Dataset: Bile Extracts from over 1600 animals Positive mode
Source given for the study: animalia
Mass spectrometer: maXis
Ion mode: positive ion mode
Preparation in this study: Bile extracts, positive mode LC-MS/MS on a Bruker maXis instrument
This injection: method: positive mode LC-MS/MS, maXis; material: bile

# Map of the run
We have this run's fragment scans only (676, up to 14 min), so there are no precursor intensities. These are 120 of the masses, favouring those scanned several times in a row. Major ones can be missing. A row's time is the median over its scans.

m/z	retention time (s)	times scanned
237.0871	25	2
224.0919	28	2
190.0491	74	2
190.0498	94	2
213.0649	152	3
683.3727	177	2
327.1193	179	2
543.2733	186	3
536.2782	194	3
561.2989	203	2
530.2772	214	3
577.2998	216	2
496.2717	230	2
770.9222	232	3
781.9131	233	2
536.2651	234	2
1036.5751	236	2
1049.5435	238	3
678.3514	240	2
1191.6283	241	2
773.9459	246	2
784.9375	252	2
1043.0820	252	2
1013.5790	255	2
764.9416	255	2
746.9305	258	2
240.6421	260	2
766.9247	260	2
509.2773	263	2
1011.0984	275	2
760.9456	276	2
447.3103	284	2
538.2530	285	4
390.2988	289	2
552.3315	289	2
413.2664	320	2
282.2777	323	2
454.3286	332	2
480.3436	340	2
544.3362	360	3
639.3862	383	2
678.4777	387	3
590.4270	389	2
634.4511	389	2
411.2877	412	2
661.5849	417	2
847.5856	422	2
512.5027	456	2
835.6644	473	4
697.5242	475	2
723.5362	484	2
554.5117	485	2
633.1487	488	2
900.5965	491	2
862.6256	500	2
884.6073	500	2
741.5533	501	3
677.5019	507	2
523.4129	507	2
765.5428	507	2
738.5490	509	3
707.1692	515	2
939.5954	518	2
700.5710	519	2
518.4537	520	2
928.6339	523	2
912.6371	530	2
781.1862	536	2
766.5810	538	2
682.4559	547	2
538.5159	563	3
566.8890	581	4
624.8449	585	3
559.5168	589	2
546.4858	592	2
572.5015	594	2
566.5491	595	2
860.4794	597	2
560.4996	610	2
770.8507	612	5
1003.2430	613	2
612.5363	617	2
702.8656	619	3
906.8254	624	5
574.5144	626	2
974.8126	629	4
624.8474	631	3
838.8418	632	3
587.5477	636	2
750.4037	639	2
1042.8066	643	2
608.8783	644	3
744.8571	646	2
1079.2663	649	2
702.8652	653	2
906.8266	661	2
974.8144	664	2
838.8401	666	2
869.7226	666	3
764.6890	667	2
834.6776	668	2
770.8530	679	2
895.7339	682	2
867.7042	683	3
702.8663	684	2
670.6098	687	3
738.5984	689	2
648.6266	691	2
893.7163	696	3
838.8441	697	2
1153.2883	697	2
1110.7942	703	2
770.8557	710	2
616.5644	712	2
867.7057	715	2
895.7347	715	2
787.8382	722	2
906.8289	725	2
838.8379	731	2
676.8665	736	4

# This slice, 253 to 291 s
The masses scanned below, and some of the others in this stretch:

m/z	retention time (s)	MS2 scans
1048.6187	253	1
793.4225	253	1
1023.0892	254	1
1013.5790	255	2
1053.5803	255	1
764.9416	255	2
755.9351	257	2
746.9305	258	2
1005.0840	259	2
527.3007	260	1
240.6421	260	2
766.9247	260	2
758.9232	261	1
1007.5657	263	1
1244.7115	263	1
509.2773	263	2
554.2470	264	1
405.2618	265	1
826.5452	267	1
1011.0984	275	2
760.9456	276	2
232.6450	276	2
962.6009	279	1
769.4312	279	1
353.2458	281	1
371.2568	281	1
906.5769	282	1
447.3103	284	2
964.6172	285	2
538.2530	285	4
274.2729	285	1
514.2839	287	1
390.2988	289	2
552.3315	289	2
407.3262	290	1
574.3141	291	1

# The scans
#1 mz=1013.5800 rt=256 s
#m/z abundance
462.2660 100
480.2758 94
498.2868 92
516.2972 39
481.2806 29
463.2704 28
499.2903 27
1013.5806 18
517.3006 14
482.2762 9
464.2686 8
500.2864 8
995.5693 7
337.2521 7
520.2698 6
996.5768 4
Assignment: Tentative composition C52H89N2O13S2+. Another ion of the same compound would help confirm this. (p = 0.71)

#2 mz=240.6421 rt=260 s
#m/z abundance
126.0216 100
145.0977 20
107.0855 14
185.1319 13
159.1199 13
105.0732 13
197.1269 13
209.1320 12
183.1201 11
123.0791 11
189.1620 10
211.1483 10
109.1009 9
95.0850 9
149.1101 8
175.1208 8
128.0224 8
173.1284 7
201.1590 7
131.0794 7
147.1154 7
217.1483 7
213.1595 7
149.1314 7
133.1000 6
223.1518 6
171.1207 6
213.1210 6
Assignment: Formula: undetermined. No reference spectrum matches.

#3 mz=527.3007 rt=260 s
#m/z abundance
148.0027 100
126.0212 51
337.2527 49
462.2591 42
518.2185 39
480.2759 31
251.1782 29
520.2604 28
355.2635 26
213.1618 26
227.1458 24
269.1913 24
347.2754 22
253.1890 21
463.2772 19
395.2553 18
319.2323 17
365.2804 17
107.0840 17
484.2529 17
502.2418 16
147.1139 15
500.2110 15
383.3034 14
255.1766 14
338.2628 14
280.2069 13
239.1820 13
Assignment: Tentative composition C28H47O7S+. This scan alone may not settle the call.

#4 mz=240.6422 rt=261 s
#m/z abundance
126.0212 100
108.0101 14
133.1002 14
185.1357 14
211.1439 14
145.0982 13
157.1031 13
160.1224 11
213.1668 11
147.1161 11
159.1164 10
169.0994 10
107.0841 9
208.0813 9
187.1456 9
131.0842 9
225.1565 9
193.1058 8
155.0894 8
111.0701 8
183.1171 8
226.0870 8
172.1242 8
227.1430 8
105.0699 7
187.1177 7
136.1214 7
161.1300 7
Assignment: Formula: undetermined. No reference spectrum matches.

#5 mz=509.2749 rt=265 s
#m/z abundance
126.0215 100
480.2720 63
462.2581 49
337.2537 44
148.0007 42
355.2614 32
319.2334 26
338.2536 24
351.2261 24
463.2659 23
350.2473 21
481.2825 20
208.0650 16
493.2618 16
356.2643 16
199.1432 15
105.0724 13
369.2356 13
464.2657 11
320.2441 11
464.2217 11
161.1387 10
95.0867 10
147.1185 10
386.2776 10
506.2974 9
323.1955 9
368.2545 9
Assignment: Low-mass fragments fit 161.1387 C6H17N4O+. Formula candidates: C28H37N4O5+, score 0.21. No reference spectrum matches.

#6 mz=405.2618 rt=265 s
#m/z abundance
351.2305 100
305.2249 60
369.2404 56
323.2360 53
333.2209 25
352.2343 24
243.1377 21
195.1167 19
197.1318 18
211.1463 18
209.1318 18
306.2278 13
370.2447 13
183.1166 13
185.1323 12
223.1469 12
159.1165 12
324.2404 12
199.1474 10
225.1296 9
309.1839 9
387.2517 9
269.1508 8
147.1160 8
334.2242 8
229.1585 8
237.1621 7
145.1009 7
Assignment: Losses: H4O2 (two waters) to 369.2404. Putatively 3a-7,12-diketo-cholanic-acid (C24H36O5, [M+H]+): CC(CCC(=O)O)C1CCC2C3C(=O)CC4CC(O)CCC4(C)C3CC(=O)C12C A positional isomer or stereoisomer could give the same spectrum. Belongs to Lipids and lipid-like molecules > Steroids and steroid derivatives.

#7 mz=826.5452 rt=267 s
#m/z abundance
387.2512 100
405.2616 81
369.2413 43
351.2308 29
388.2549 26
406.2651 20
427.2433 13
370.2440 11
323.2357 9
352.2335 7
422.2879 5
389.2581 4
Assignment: Appears at about the same time as scan 6, and the two masses fit one molecule, C24H36O5, as [M+H]+ there and [2M+NH4]+ here. [2M+NH4]+ of C24H36O5; probably 3a-7,12-diketo-cholanic-acid, CC(CCC(=O)O)C1CCC2C3C(=O)CC4CC(O)CCC4(C)C3CC(=O)C12C or a near isomer. (p = 0.78) Class: Steroids and steroid derivatives. Another ion of the same compound would help confirm this.

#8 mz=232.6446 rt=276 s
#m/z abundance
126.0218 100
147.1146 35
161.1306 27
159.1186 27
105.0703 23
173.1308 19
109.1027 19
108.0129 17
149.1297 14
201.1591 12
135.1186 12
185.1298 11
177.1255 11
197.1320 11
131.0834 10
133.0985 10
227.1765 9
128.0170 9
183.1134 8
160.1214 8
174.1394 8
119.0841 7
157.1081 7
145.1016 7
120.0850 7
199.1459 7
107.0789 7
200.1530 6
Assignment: Formula: undetermined. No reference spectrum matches.

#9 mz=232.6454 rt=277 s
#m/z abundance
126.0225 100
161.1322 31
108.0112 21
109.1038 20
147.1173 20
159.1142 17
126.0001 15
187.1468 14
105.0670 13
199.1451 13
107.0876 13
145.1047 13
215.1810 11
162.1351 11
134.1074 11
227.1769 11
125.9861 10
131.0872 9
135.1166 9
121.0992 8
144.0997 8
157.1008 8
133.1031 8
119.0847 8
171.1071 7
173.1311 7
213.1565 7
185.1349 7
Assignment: Formula: undetermined. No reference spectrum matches.

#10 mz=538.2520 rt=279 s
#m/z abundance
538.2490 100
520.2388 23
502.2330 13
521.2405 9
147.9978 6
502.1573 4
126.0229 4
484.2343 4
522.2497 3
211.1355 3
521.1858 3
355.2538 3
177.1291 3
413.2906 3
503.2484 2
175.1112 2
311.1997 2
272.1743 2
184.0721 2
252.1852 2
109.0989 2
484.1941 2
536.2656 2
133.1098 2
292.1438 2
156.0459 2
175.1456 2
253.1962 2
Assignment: Losses from the precursor: H2O to 520.2388. Formula: undetermined. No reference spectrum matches.

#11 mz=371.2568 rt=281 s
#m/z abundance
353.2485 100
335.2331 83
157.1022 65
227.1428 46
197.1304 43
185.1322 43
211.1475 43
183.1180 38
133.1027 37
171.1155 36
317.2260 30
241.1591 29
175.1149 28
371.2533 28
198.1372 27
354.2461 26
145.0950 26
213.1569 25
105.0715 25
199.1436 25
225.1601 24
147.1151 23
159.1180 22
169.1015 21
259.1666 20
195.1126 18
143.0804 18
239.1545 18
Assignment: Losses from the precursor: 3 H2O to 317.2260. Assigned product ions: 353.2485 C24H33O2+, 227.1428 C16H19O+, 197.1304 C15H17+. Ion formula C24H35O3+; adduct and structure open.

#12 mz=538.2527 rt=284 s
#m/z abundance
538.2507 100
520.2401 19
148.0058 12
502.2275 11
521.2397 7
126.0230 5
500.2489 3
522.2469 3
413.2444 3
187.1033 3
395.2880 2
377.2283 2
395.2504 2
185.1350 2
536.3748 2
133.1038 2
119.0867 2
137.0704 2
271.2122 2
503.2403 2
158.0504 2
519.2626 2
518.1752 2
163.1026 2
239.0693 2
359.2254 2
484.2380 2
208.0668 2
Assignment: Losses from the precursor: H2O to 520.2401. Formula: undetermined. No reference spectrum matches.

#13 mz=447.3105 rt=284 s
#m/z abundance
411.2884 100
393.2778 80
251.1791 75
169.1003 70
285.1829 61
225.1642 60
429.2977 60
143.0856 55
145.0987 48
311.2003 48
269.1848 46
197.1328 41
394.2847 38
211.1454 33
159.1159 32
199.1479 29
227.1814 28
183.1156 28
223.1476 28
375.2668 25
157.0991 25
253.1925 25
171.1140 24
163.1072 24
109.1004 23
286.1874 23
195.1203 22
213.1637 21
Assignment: Assigned product ions: 411.2884 C27H39O3+, 393.2778 C27H37O2+. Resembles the [M+H-2H2O]+ spectrum of 1beta-Hydroxycholic acid (CC(CCC(=O)O)C1CCC2C3C(O)CC4CC(O)CC(O)C4(C)C3CC(O)C12C, m/z 389.2686); the precursor differs by +C3H6O. Ion formula C27H43O5+. The link is tentative.

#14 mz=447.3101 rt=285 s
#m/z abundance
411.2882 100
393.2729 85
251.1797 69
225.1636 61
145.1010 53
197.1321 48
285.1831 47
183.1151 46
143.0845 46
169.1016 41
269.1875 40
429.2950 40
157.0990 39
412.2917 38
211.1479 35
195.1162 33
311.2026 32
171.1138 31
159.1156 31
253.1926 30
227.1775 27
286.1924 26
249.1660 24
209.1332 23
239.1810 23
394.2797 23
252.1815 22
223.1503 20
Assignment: Fragments: 411.2882 C27H39O3+, 225.1636 C17H21+, 145.1010 C11H13+. Ion formula C27H43O5+; adduct and structure open. (p = 1.00) Class: Steroids and steroid derivatives.

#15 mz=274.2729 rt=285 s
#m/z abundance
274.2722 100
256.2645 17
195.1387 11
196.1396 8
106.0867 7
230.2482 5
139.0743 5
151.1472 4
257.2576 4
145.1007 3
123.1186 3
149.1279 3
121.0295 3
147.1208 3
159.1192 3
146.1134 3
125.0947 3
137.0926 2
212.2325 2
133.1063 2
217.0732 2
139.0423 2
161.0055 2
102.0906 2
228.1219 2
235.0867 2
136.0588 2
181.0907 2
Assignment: Assigned product ions: 230.2482 C14H32NO+, 125.0947 C8H13O+, 106.0867 C4H12NO2+, 102.0906 C5H12NO+. Tentative composition C16H36NO2+.

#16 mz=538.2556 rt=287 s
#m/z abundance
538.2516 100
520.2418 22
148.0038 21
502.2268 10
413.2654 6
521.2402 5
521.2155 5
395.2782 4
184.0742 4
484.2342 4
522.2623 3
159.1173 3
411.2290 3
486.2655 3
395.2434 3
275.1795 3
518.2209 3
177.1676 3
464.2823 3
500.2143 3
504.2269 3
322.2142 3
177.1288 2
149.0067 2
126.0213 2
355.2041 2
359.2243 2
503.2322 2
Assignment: Losses from the precursor: H2O to 520.2418. Low-mass fragments fit 159.1173 C12H15+. Formula: undetermined. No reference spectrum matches.

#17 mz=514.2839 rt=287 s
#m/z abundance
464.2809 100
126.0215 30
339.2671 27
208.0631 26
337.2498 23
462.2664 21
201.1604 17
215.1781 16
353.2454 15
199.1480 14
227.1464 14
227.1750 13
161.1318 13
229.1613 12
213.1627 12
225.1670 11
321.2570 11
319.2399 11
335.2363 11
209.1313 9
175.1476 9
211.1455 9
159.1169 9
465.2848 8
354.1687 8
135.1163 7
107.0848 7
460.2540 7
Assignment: Tentative composition C26H44NO7S+. This scan alone may not settle the call. (p = 0.62).
Possible structures for C26H43NO7S [M+H]+ (probability):
  7-oxo-taurodeoxycholate, CC(CCC(=O)NCCS(=O)(=O)O)C1CCC2C3C(=O)CC4CC(O)CCC4(C)C3CC(O)C12C 0.08
  CC(CCC(=O)NCCS(=O)(=O)O)C1CCC2C3C(O)CC4CC(=O)CCC4(C)C3CC(O)C12C 0.03
  none of these 0.89

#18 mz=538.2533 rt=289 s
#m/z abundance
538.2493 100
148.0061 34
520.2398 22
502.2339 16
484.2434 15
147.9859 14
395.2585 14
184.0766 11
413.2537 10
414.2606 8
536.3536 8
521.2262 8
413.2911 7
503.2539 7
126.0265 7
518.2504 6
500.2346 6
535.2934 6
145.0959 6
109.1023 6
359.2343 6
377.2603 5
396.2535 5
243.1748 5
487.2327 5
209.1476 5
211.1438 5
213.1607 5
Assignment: Losses from the precursor: NH3 to 521.2262, H2O to 520.2398, 2 H2O to 502.2339. Low-mass fragments fit 145.0959 C6H13N2O2+. Formula candidates: C21H38ClFN7O6+, score 0.47; C20H38FN7O7P+, score 0.42. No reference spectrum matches.

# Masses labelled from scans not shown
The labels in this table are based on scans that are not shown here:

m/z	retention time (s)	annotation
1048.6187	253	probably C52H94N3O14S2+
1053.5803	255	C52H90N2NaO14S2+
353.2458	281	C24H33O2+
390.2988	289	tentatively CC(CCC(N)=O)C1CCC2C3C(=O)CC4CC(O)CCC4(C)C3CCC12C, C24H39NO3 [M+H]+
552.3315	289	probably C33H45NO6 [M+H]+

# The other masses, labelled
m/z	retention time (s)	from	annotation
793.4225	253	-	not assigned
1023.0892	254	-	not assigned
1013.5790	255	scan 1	tentatively C52H89N2O13S2+
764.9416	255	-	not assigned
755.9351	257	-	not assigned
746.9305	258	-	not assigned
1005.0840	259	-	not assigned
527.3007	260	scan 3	tentatively C28H47O7S+
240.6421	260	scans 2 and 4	not assigned
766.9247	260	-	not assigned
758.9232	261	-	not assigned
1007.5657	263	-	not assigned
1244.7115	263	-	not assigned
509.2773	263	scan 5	not assigned
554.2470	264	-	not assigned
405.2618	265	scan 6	putatively 3a-7,12-diketo-cholanic-acid, C24H36O5 [M+H]+
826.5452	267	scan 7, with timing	probably [2M+NH4]+ of the molecule that gives 405.2618 (putatively 3a-7,12-diketo-cholanic-acid)
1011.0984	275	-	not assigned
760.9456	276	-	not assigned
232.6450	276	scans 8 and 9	not assigned
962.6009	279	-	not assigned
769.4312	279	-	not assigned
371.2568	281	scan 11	probably C24H35O3+
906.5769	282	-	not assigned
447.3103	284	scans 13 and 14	C27H43O5+
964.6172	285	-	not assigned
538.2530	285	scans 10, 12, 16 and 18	not assigned
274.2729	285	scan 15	tentatively C16H36NO2+
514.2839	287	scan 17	tentatively C26H44NO7S+
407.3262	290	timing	probably [M+NH4]+ of the molecule that gives 390.2988 (C24H39NO3)
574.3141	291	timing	probably [M+Na]+ of the molecule that gives 552.3315 (C33H45NO6)

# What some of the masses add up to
- At 265 s, 2 masses probably come from one molecule, putatively 3a-7,12-diketo-cholanic-acid (C24H36O5): 405.2618 [M+H]+ and 826.5452 [2M+NH4]+.
- At 289 s, 2 masses probably come from one molecule, tentatively CC(CCC(N)=O)C1CCC2C3C(=O)CC4CC(O)CCC4(C)C3CCC12C (C24H39NO3): 390.2988 [M+H]+ and 407.3262 [M+NH4]+.
- At 289 s, 2 masses probably come from one molecule, C33H45NO6: 552.3315 [M+H]+ and 574.3141 [M+Na]+.